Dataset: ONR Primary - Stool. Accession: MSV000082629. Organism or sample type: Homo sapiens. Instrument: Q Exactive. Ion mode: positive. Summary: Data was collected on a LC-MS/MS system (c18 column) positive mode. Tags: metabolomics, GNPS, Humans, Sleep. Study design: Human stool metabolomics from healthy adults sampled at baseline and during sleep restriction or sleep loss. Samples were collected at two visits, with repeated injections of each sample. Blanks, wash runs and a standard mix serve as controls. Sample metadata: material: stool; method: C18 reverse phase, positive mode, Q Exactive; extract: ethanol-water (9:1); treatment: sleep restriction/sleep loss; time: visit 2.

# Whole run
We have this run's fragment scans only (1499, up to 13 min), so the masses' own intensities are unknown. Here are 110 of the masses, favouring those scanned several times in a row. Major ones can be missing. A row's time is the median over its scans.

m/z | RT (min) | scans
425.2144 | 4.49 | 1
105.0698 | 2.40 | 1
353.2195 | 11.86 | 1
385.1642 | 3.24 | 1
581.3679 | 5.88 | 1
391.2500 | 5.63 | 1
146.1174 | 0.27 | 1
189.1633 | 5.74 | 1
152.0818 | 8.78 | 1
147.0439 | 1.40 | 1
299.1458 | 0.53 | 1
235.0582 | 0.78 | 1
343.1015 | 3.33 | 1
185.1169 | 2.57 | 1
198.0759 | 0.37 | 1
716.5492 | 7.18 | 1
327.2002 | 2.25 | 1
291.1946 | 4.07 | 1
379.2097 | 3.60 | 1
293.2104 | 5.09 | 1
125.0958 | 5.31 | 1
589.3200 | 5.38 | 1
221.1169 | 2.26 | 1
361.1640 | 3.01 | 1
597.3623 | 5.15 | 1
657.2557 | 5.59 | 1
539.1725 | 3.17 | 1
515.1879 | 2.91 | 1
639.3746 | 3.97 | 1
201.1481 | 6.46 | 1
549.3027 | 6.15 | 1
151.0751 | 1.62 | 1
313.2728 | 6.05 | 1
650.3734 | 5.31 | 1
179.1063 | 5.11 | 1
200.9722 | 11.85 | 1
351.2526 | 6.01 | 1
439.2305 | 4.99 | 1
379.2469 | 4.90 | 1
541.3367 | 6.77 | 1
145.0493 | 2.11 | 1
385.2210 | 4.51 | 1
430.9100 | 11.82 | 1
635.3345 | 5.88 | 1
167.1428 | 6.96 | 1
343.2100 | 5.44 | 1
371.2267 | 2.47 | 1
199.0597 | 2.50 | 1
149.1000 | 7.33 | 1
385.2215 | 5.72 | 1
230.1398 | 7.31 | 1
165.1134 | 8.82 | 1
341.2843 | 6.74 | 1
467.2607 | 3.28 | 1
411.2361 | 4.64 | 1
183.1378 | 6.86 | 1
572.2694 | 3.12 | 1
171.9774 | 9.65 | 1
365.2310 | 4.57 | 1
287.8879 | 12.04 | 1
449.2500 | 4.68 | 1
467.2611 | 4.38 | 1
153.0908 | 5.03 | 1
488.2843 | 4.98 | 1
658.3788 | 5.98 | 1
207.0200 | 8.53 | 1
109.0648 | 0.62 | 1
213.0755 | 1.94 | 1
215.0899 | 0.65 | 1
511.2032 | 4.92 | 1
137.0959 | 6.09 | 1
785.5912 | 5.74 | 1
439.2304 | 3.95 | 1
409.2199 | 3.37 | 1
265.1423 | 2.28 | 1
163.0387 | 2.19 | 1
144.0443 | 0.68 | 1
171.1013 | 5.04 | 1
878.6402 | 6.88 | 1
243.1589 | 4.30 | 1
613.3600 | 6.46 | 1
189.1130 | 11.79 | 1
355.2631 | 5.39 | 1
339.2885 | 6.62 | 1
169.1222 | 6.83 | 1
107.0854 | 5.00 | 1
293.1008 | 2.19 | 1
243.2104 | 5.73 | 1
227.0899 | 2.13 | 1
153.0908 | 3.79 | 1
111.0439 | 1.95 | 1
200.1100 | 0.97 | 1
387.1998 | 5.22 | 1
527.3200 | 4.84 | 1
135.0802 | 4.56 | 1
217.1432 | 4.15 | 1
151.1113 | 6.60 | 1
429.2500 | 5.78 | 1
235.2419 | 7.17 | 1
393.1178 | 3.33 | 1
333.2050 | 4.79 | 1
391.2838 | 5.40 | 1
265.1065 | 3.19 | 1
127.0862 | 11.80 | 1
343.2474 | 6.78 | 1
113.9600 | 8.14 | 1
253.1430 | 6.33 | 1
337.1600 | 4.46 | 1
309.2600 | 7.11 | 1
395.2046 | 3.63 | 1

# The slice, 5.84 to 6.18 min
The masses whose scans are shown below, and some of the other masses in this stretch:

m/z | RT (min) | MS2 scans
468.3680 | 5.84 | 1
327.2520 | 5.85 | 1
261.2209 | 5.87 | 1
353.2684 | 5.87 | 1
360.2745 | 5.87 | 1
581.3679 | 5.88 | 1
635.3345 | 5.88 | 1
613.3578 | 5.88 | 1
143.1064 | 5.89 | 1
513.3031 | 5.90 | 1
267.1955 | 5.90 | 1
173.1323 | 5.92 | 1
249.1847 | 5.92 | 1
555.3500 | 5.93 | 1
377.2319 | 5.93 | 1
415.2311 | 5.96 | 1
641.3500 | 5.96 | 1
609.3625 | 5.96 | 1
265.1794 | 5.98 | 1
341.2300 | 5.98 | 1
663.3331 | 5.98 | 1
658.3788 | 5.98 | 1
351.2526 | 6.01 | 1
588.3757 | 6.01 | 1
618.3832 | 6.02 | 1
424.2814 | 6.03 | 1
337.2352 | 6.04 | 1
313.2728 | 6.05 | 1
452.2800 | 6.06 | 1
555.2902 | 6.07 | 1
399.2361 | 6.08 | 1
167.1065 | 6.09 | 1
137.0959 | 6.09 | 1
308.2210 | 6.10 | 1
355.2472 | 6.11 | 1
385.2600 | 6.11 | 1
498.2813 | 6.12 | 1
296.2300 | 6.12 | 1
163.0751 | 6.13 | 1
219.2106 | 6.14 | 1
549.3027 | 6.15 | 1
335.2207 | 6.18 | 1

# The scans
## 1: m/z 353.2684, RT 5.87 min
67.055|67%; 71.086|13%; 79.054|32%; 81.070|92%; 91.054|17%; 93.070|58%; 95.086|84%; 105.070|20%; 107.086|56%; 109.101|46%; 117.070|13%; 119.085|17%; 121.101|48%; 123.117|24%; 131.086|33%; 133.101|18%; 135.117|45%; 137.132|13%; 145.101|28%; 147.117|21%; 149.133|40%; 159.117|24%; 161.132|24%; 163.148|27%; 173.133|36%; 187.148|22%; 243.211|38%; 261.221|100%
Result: A weak lead: MG 18:3, C21H36O4, [M+H]+.
Assigned peaks: 67.055 C5H7+; 71.086 C5H11+; 79.054 C6H7+; 81.070 C6H9+; 91.054 C7H7+; 93.070 C7H9+; 95.086 C7H11+; 105.070 C8H9+; 107.086 C8H11+; 109.101 C8H13+; 117.070 C9H9+; 119.085 C9H11+; 121.101 C9H13+; 123.117 C9H15+; 131.086 C10H11+; 133.101 C10H13+; 135.117 C10H15+; 137.132 C10H17+; 145.101 C11H13+; 147.117 C11H15+; 149.133 C11H17+; 159.117 C12H15+; 161.132 C12H17+; 163.148 C12H19+; 173.133 C13H17+; 187.148 C14H19+; 243.211 C18H27+; 261.221 C18H29O+ (loss of C3H8O3)

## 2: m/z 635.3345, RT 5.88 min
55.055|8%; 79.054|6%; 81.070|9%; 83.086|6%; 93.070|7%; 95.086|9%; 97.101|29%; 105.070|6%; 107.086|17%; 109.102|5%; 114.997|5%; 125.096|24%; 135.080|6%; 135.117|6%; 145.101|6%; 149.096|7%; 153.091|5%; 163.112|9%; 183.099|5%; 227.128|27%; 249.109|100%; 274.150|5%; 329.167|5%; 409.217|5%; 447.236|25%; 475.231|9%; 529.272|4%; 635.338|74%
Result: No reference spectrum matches. No formula scored well. Low-mass fragments fit 163.112 C11H15O+, 149.096 C10H13O+, 145.101 C11H13+, 135.117 C10H15+, 125.096 C8H13O+, 107.086 C8H11+, 97.101 C7H13+, 95.086 C7H11+, 93.070 C7H9+, 83.086 C6H11+, 81.070 C6H9+, 79.054 C6H7+, 55.055 C4H7+.

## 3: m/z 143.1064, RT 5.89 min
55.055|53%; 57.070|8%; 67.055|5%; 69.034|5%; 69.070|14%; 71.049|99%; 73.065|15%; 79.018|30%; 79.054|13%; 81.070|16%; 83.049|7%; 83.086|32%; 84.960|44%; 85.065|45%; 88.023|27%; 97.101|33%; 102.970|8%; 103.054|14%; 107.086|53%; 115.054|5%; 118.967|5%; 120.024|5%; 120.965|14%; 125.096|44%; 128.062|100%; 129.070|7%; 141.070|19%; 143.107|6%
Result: The ion is C8H15O2+.
Assigned peaks: 55.055 C4H7+ (loss of C4H8O2); 57.070 C4H9+ (loss of C4H6O2); 67.055 C5H7+ (loss of C3H8O2); 69.034 C4H5O+ (loss of C4H10O); 69.070 C5H9+ (loss of C3H6O2); 71.049 C4H7O+ (loss of C4H8O); 73.065 C4H9O+ (loss of C4H6O); 79.054 C6H7+; 81.070 C6H9+ (loss of C2H6O2); 83.049 C5H7O+ (loss of C3H8O); 83.086 C6H11+ (loss of C2H4O2); 85.065 C5H9O+ (loss of C3H6O); 97.101 C7H13+ (loss of CH2O2); 107.086 C8H11+ (loss of 2 H2O); 125.096 C8H13O+ (loss of H2O); 143.107 C8H15O2+ precursor

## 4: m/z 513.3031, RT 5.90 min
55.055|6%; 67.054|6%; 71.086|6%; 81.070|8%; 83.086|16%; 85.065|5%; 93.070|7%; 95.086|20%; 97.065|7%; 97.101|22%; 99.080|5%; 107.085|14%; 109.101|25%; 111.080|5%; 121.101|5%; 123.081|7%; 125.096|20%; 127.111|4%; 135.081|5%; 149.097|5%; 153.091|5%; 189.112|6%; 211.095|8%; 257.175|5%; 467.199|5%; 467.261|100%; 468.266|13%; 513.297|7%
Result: Best ion formula, uncertain: C25H46NaO9+.
Assigned peaks: 55.055 C4H7+; 67.054 C5H7+; 71.086 C5H11+; 81.070 C6H9+; 83.086 C6H11+; 85.065 C5H9O+; 93.070 C7H9+; 95.086 C7H11+; 97.065 C6H9O+; 97.101 C7H13+; 99.080 C6H11O+; 107.085 C8H11+; 109.101 C8H13+; 111.080 C7H11O+; 121.101 C9H13+; 123.081 C8H11O+; 125.096 C8H13O+; 127.111 C8H15O+; 135.081 C9H11O+; 149.097 C10H13O+; 153.091 C9H13O2+; 189.112 C9H17O4+; 211.095 C9H16NaO4+; 257.175 C14H25O4+; 467.261 C23H40NaO8+ (loss of C2H6O)

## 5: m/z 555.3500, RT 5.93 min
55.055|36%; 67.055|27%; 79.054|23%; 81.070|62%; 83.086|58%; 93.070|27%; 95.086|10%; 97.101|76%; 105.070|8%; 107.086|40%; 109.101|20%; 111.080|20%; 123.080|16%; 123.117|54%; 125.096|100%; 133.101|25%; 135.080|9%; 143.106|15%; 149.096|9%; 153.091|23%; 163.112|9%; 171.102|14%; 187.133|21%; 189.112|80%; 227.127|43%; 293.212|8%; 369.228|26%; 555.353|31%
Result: Best ion formula, uncertain: C30H51O9+.
Assigned peaks: 55.055 C4H7+; 67.055 C5H7+; 79.054 C6H7+; 81.070 C6H9+; 83.086 C6H11+; 93.070 C7H9+; 95.086 C7H11+; 97.101 C7H13+; 105.070 C8H9+; 107.086 C8H11+; 109.101 C8H13+; 111.080 C7H11O+; 123.080 C8H11O+; 123.117 C9H15+; 125.096 C8H13O+; 133.101 C10H13+; 135.080 C9H11O+; 143.106 C8H15O2+; 149.096 C10H13O+; 153.091 C9H13O2+; 163.112 C11H15O+; 171.102 C9H15O3+; 187.133 C10H19O3+; 189.112 C9H17O4+; 227.127 C12H19O4+; 369.228 C20H33O6+; 555.353 C30H51O9+ precursor

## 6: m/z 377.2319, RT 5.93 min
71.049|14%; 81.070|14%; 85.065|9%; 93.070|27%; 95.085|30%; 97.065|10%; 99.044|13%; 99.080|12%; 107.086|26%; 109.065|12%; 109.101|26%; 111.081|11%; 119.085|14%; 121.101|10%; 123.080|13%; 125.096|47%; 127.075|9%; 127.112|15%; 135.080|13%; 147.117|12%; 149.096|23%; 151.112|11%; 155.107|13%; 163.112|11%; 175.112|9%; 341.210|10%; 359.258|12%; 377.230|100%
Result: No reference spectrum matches. Tentative formulas, best first: C22H33O5+ 0.88. Under C22H33O5+: assigned product ions: 341.210 C22H29O3+, 175.112 C12H15O+, 163.112 C11H15O+, 155.107 C9H15O2+, 151.112 C10H15O+, 149.096 C10H13O+, 147.117 C11H15+, 135.080 C9H11O+, 127.112 C8H15O+, 127.075 C7H11O2+, 125.096 C8H13O+, 123.080 C8H11O+, 121.101 C9H13+, 119.085 C9H11+, 111.081 C7H11O+, 109.101 C8H13+, 109.065 C7H9O+, 107.086 C8H11+, 99.080 C6H11O+, 99.044 C5H7O2+, 97.065 C6H9O+, 95.085 C7H11+, 93.070 C7H9+, 85.065 C5H9O+, 81.070 C6H9+, 71.049 C4H7O+. Mass differences fit 2 H2O to 341.210.

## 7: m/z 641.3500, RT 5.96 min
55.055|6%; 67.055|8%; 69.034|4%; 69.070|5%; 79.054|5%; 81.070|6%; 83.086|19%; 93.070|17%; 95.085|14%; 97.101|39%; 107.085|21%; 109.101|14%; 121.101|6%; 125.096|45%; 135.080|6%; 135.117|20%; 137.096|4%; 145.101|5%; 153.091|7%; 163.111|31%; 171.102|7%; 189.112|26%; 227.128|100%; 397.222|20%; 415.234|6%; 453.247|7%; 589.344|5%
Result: Ion C33H53O12+, likely [M+H]+ of C33H52O12; structure open.
Assigned peaks: 55.055 C4H7+; 67.055 C5H7+; 69.034 C4H5O+; 69.070 C5H9+; 79.054 C6H7+; 81.070 C6H9+; 83.086 C6H11+; 93.070 C7H9+; 95.085 C7H11+; 97.101 C7H13+; 107.085 C8H11+; 109.101 C8H13+; 121.101 C9H13+; 125.096 C8H13O+; 135.080 C9H11O+; 135.117 C10H15+; 137.096 C9H13O+; 145.101 C11H13+; 153.091 C9H13O2+; 163.111 C11H15O+; 171.102 C9H15O3+; 189.112 C9H17O4+; 227.128 C12H19O4+; 397.222 C21H33O7+; 415.234 C21H35O8+; 453.247 C24H37O8+

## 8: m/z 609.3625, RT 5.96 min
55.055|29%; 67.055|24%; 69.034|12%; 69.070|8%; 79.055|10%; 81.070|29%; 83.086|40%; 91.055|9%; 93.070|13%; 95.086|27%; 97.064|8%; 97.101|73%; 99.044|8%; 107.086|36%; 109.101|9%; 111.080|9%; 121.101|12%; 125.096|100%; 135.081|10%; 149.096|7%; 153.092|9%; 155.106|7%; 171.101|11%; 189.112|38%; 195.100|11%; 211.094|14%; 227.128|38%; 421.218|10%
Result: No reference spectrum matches. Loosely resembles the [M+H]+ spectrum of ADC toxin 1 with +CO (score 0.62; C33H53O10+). Tentative formulas, best first: C33H53O10+ 0.85. Under C33H53O10+: assigned product ions: 227.128 C12H19O4+, 189.112 C9H17O4+, 171.101 C9H15O3+, 155.106 C9H15O2+, 153.092 C9H13O2+, 149.096 C10H13O+, 135.081 C9H11O+, 125.096 C8H13O+, 121.101 C9H13+, 111.080 C7H11O+, 109.101 C8H13+, 107.086 C8H11+, 99.044 C5H7O2+, 97.101 C7H13+, 97.064 C6H9O+, 95.086 C7H11+, 93.070 C7H9+, 91.055 C7H7+, 83.086 C6H11+, 81.070 C6H9+, 79.055 C6H7+, 69.070 C5H9+, 69.034 C4H5O+, 67.055 C5H7+, 55.055 C4H7+.

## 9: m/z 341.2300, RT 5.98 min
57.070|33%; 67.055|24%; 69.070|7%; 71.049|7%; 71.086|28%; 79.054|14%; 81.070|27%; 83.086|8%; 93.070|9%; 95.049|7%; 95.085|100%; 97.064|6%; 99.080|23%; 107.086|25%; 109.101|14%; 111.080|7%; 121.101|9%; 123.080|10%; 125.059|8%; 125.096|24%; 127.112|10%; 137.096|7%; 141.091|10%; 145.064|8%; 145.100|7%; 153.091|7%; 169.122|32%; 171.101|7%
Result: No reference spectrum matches. Tentative formulas, best first: C17H34NaO5+ 0.08. Low-mass fragments fit 171.101 C9H15O3+, 141.091 C8H13O2+, 137.096 C9H13O+, 127.112 C8H15O+, 125.096 C8H13O+, 125.059 C7H9O2+, 123.080 C8H11O+, 121.101 C9H13+, 111.080 C7H11O+, 109.101 C8H13+, 107.086 C8H11+, 99.080 C6H11O+, 95.085 C7H11+, 95.049 C6H7O+, 93.070 C7H9+, 83.086 C6H11+, 81.070 C6H9+, 79.054 C6H7+, 71.086 C5H11+, 71.049 C4H7O+, 69.070 C5H9+, 67.055 C5H7+, 57.070 C4H9+.

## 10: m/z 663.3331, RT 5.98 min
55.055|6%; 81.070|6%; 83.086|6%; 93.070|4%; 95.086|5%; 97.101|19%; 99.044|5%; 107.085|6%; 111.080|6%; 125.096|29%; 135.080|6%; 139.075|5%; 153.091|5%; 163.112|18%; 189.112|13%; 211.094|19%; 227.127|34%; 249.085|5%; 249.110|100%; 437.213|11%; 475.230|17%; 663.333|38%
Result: Elutes with scan 7, and the two masses fit one molecule, C33H52O12, as [M+H]+ there and [M+Na]+ here. That would make the ion C33H52NaO12+.
Assigned peaks: 55.055 C4H7+; 81.070 C6H9+; 83.086 C6H11+; 93.070 C7H9+; 95.086 C7H11+; 97.101 C7H13+; 99.044 C5H7O2+; 107.085 C8H11+; 111.080 C7H11O+; 125.096 C8H13O+; 135.080 C9H11O+; 139.075 C8H11O2+; 153.091 C9H13O2+; 163.112 C11H15O+; 189.112 C9H17O4+; 211.094 C9H16NaO4+; 227.127 C12H19O4+; 249.110 C12H18NaO4+; 437.213 C21H34NaO8+; 475.230 C24H36NaO8+; 663.333 C33H52NaO12+ precursor

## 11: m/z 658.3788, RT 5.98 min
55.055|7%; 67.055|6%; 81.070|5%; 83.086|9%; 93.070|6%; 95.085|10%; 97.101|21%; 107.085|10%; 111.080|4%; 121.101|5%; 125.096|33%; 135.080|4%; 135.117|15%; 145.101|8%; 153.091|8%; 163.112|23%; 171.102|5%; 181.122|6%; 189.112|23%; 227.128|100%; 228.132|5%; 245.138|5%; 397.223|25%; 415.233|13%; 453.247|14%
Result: Comes out with scan 7, and the two masses fit one molecule, C33H52O12, as [M+H]+ there and [M+NH4]+ here. The ion is then C33H56NO12+.
Assigned peaks: 55.055 C4H7+; 67.055 C5H7+; 81.070 C6H9+; 83.086 C6H11+; 93.070 C7H9+; 95.085 C7H11+; 97.101 C7H13+; 107.085 C8H11+; 111.080 C7H11O+; 121.101 C9H13+; 125.096 C8H13O+; 135.080 C9H11O+; 135.117 C10H15+; 145.101 C11H13+; 153.091 C9H13O2+; 163.112 C11H15O+; 171.102 C9H15O3+; 181.122 C11H17O2+; 189.112 C9H17O4+; 227.128 C12H19O4+; 245.138 C12H21O5+; 397.223 C21H33O7+; 415.233 C21H35O8+; 453.247 C24H37O8+

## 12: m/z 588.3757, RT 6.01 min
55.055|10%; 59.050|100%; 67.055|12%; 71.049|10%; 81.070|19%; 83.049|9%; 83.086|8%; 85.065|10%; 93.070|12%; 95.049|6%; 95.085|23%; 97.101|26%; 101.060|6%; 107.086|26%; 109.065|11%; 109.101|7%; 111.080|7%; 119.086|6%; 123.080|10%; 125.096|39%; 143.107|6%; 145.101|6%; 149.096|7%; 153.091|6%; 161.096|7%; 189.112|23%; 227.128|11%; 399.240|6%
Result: Best ion formula, uncertain: C30H54NO10+. This scan alone may not settle the call.
Assigned peaks: 55.055 C4H7+; 59.050 C3H7O+; 67.055 C5H7+; 71.049 C4H7O+; 81.070 C6H9+; 83.049 C5H7O+; 83.086 C6H11+; 85.065 C5H9O+; 93.070 C7H9+; 95.049 C6H7O+; 95.085 C7H11+; 97.101 C7H13+; 101.060 C5H9O2+; 107.086 C8H11+; 109.065 C7H9O+; 109.101 C8H13+; 111.080 C7H11O+; 119.086 C9H11+; 123.080 C8H11O+; 125.096 C8H13O+; 143.107 C8H15O2+; 145.101 C11H13+; 149.096 C10H13O+; 153.091 C9H13O2+; 161.096 C11H13O+; 189.112 C9H17O4+; 227.128 C12H19O4+

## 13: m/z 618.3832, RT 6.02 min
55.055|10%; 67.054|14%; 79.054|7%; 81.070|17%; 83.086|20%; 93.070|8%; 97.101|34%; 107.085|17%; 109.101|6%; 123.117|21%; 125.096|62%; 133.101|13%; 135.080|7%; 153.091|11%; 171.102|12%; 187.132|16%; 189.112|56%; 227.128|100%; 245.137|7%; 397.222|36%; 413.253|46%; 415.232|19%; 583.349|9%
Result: Best ion formula, uncertain: C31H56NO11+.
Assigned peaks: 55.055 C4H7+; 67.054 C5H7+; 79.054 C6H7+; 81.070 C6H9+; 83.086 C6H11+; 93.070 C7H9+; 97.101 C7H13+; 107.085 C8H11+; 109.101 C8H13+; 123.117 C9H15+; 125.096 C8H13O+; 133.101 C10H13+; 135.080 C9H11O+; 153.091 C9H13O2+; 171.102 C9H15O3+; 187.132 C10H19O3+; 189.112 C9H17O4+; 227.128 C12H19O4+; 397.222 C21H33O7+; 413.253 C22H37O7+; 415.232 C21H35O8+; 583.349 C31H51O10+ (loss of H2O + NH3)

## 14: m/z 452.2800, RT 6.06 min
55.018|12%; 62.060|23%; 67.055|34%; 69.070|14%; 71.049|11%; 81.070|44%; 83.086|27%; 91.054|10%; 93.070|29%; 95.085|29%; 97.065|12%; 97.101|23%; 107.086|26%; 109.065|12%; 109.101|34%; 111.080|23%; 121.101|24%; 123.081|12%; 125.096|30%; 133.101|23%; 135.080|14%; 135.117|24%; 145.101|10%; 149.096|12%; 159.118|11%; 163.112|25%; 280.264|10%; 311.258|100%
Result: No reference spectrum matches. Tentative formulas, best first: C28H38NO4+ 0.43. Low-mass fragments fit 163.112 C11H15O+, 149.096 C10H13O+, 145.101 C11H13+, 135.117 C10H15+, 135.080 C9H11O+, 133.101 C10H13+, 125.096 C8H13O+, 123.081 C8H11O+, 121.101 C9H13+, 111.080 C7H11O+, 109.101 C8H13+, 109.065 C7H9O+, 107.086 C8H11+, 97.101 C7H13+, 97.065 C6H9O+, 95.085 C7H11+, 93.070 C7H9+, 91.054 C7H7+, 83.086 C6H11+, 81.070 C6H9+, 71.049 C4H7O+, 69.070 C5H9+, 67.055 C5H7+, 62.060 C2H8NO+, 55.018 C3H3O+.

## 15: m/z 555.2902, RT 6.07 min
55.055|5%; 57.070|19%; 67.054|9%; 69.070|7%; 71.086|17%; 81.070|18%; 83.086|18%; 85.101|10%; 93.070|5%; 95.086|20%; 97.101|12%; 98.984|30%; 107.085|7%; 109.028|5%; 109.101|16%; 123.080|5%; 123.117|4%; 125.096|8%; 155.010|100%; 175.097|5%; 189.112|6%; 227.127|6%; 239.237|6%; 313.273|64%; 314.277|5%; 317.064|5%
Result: Probably LPI 16:0, C25H49O12P, as [M+H-H2O]+.
Assigned peaks: 55.055 C4H7+; 57.070 C4H9+; 67.054 C5H7+; 69.070 C5H9+; 71.086 C5H11+; 81.070 C6H9+; 83.086 C6H11+; 85.101 C6H13+; 93.070 C7H9+; 95.086 C7H11+; 97.101 C7H13+; 98.984 H4O4P+; 107.085 C8H11+; 109.028 C6H5O2+; 109.101 C8H13+; 123.080 C8H11O+; 123.117 C9H15+; 125.096 C8H13O+; 155.010 C3H8O5P+; 175.097 C8H15O4+; 189.112 C9H17O4+; 227.127 C12H19O4+; 239.237 C16H31O+; 313.273 C19H37O3+; 317.064 C9H18O10P+

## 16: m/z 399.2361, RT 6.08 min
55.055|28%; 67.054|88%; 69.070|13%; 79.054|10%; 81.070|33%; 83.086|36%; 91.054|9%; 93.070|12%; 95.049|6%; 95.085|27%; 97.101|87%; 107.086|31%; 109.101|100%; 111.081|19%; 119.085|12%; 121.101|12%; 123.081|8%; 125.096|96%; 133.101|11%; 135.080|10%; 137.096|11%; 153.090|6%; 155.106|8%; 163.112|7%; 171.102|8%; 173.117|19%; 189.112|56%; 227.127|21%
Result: Ion C21H35O7+, likely [M+H]+ of C21H34O7; structure open. This scan alone may not settle the call.
Assigned peaks: 55.055 C4H7+; 67.054 C5H7+; 69.070 C5H9+; 79.054 C6H7+; 81.070 C6H9+; 83.086 C6H11+; 91.054 C7H7+; 93.070 C7H9+; 95.049 C6H7O+; 95.085 C7H11+; 97.101 C7H13+; 107.086 C8H11+; 109.101 C8H13+; 111.081 C7H11O+; 119.085 C9H11+; 121.101 C9H13+; 123.081 C8H11O+; 125.096 C8H13O+; 133.101 C10H13+; 135.080 C9H11O+; 137.096 C9H13O+; 153.090 C9H13O2+; 155.106 C9H15O2+; 163.112 C11H15O+; 171.102 C9H15O3+; 173.117 C9H17O3+; 189.112 C9H17O4+; 227.127 C12H19O4+

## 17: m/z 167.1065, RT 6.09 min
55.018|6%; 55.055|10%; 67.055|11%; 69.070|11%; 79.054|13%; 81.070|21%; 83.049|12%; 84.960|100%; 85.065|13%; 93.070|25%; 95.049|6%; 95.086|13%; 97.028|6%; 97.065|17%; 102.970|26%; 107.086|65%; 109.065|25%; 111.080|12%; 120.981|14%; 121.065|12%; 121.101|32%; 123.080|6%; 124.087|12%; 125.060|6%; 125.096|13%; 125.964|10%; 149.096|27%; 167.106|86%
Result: The ion is C10H15O2+.
Assigned peaks: 55.018 C3H3O+; 55.055 C4H7+; 67.055 C5H7+; 69.070 C5H9+ (loss of C5H6O2); 79.054 C6H7+ (loss of C4H8O2); 81.070 C6H9+ (loss of C4H6O2); 83.049 C5H7O+ (loss of C5H8O); 85.065 C5H9O+ (loss of C5H6O); 93.070 C7H9+ (loss of C3H6O2); 95.049 C6H7O+ (loss of C4H8O); 95.086 C7H11+ (loss of C3H4O2); 97.028 C5H5O2+ (loss of C5H10); 97.065 C6H9O+ (loss of C4H6O); 107.086 C8H11+ (loss of C2H4O2); 109.065 C7H9O+ (loss of C3H6O); 111.080 C7H11O+ (loss of C3H4O); 121.065 C8H9O+ (loss of C2H6O); 121.101 C9H13+ (loss of CH2O2); 123.080 C8H11O+ (loss of C2H4O); 125.060 C7H9O2+ (loss of C3H6); 125.096 C8H13O+ (loss of C2H2O); 149.096 C10H13O+ (loss of H2O); 167.106 C10H15O2+ precursor

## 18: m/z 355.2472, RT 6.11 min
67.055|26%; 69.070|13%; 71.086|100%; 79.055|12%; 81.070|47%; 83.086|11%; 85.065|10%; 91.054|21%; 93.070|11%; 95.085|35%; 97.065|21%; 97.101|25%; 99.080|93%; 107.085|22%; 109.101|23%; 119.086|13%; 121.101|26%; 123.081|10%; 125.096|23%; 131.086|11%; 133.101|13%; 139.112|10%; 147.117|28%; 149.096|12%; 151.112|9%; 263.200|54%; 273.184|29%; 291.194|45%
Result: Ion C20H35O5+, likely [M+H]+ of C20H34O5; structure open.
Assigned peaks: 67.055 C5H7+; 69.070 C5H9+; 71.086 C5H11+; 79.055 C6H7+; 81.070 C6H9+; 83.086 C6H11+; 85.065 C5H9O+; 91.054 C7H7+; 93.070 C7H9+; 95.085 C7H11+; 97.065 C6H9O+; 97.101 C7H13+; 99.080 C6H11O+; 107.085 C8H11+; 109.101 C8H13+; 119.086 C9H11+; 121.101 C9H13+; 123.081 C8H11O+; 125.096 C8H13O+; 131.086 C10H11+; 133.101 C10H13+; 139.112 C9H15O+; 147.117 C11H15+; 149.096 C10H13O+; 151.112 C10H15O+; 263.200 C17H27O2+ (loss of C3H8O3); 273.184 C18H25O2+

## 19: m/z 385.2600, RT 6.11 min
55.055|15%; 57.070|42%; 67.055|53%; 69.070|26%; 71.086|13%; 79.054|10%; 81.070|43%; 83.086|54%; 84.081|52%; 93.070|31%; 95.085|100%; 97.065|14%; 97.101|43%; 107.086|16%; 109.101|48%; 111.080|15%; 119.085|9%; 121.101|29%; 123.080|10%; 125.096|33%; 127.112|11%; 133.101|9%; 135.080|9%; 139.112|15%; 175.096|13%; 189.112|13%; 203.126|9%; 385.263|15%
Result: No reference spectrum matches. No formula scored well. Low-mass fragments fit 139.112 C9H15O+, 133.101 C10H13+, 127.112 C8H15O+, 125.096 C8H13O+, 123.080 C8H11O+, 121.101 C9H13+, 119.085 C9H11+, 111.080 C7H11O+, 109.101 C8H13+, 107.086 C8H11+, 97.101 C7H13+, 97.065 C6H9O+, 95.085 C7H11+, 93.070 C7H9+, 84.081 C5H10N+, 83.086 C6H11+, 81.070 C6H9+, 79.054 C6H7+, 71.086 C5H11+, 69.070 C5H9+, 67.055 C5H7+, 57.070 C4H9+, 55.055 C4H7+. Possible markers: 84.081 (lysine or pipecolate immonium).

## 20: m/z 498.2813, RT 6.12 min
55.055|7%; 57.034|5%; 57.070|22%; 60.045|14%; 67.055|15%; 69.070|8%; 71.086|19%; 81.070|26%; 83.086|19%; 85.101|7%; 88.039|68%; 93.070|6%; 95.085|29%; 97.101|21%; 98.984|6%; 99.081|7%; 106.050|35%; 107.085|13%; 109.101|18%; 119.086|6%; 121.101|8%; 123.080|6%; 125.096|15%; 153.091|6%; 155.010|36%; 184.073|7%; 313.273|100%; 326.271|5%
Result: A weak lead: LPS 16:0, C22H44NO9P, [M+H]+.
Assigned peaks: 55.055 C4H7+; 57.034 C3H5O+; 57.070 C4H9+; 60.045 C2H6NO+; 67.055 C5H7+; 69.070 C5H9+; 71.086 C5H11+; 81.070 C6H9+; 83.086 C6H11+; 85.101 C6H13+; 88.039 C3H6NO2+; 93.070 C7H9+; 95.085 C7H11+; 97.101 C7H13+; 98.984 H4O4P+; 99.081 C6H11O+; 106.050 C3H8NO3+; 107.085 C8H11+; 109.101 C8H13+; 119.086 C9H11+; 121.101 C9H13+; 123.080 C8H11O+; 125.096 C8H13O+; 153.091 C9H13O2+; 155.010 C3H8O5P+; 184.073 C5H15NO4P+; 313.273 C19H37O3+

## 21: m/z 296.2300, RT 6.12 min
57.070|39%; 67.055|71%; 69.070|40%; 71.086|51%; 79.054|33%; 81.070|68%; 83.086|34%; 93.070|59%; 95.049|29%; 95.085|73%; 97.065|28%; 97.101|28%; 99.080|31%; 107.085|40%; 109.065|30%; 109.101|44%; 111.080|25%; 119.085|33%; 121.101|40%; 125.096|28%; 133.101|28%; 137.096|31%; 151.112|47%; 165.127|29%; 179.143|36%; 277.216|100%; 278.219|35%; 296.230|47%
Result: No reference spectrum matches. No formula scored well. Low-mass fragments fit 99.080 C6H11O+, 97.101 C7H13+, 95.085 C7H11+, 95.049 C6H7O+, 93.070 C7H9+, 83.086 C6H11+, 81.070 C6H9+, 79.054 C6H7+, 71.086 C5H11+, 69.070 C5H9+, 67.055 C5H7+, 57.070 C4H9+.

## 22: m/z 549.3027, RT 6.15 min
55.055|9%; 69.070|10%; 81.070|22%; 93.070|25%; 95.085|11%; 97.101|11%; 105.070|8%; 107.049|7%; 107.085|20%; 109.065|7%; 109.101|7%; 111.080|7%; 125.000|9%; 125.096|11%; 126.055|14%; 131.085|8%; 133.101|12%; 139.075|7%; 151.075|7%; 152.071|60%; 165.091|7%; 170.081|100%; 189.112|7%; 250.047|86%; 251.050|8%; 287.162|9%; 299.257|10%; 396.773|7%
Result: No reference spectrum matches. No formula scored well. Low-mass fragments fit 170.081 C8H12NO3+, 152.071 C8H10NO2+, 133.101 C10H13+, 131.085 C10H11+, 126.055 C6H8NO2+, 125.096 C8H13O+, 111.080 C7H11O+, 109.101 C8H13+, 109.065 C7H9O+, 107.085 C8H11+, 107.049 C7H7O+, 105.070 C8H9+, 97.101 C7H13+, 95.085 C7H11+, 93.070 C7H9+, 81.070 C6H9+, 69.070 C5H9+, 55.055 C4H7+.

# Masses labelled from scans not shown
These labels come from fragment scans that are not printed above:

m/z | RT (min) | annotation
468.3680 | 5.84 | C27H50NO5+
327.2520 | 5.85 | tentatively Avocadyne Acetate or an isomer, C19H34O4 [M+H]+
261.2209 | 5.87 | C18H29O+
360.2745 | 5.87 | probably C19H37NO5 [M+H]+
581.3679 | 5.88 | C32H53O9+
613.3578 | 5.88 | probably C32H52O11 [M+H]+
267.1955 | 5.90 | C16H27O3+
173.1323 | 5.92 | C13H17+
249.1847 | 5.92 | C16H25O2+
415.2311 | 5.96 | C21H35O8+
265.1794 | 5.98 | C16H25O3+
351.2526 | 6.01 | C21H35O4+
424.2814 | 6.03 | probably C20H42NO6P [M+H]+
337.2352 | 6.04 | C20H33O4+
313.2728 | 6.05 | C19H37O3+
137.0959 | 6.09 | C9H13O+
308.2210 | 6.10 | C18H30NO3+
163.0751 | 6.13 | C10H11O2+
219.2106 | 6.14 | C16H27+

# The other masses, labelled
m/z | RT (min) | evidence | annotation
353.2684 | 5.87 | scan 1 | tentatively MG 18:3, C21H36O4 [M+H]+
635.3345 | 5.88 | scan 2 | no label
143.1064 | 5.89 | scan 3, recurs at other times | C8H15O2+ (perhaps background, or a peak's tail)
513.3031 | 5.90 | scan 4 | tentatively C25H46NaO9+
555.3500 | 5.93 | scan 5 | tentatively C30H51O9+
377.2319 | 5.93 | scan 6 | no label
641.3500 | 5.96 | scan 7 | probably C33H52O12 [M+H]+
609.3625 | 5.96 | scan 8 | no label
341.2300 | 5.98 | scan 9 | no label
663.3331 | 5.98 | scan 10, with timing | probably [M+Na]+ of the molecule that gives 641.3500 (C33H52O12)
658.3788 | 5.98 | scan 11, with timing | probably [M+NH4]+ of the molecule that gives 641.3500 (C33H52O12)
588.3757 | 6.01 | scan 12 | tentatively C30H54NO10+
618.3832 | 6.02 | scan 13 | tentatively C31H56NO11+
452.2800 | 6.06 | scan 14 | no label
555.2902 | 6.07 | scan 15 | likely LPI 16:0, C25H49O12P [M+H-H2O]+
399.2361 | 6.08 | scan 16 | probably C21H34O7 [M+H]+
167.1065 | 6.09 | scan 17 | C10H15O2+
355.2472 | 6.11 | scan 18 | probably C20H34O5 [M+H]+
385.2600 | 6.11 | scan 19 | no label
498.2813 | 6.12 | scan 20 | tentatively LPS 16:0, C22H44NO9P [M+H]+
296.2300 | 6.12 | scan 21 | no label
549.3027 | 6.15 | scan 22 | no label
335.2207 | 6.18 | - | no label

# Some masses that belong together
- At 5.96 min, 3 masses probably come from one molecule, C33H52O12: 641.3500 [M+H]+, 663.3331 [M+Na]+ and 658.3788 [M+NH4]+.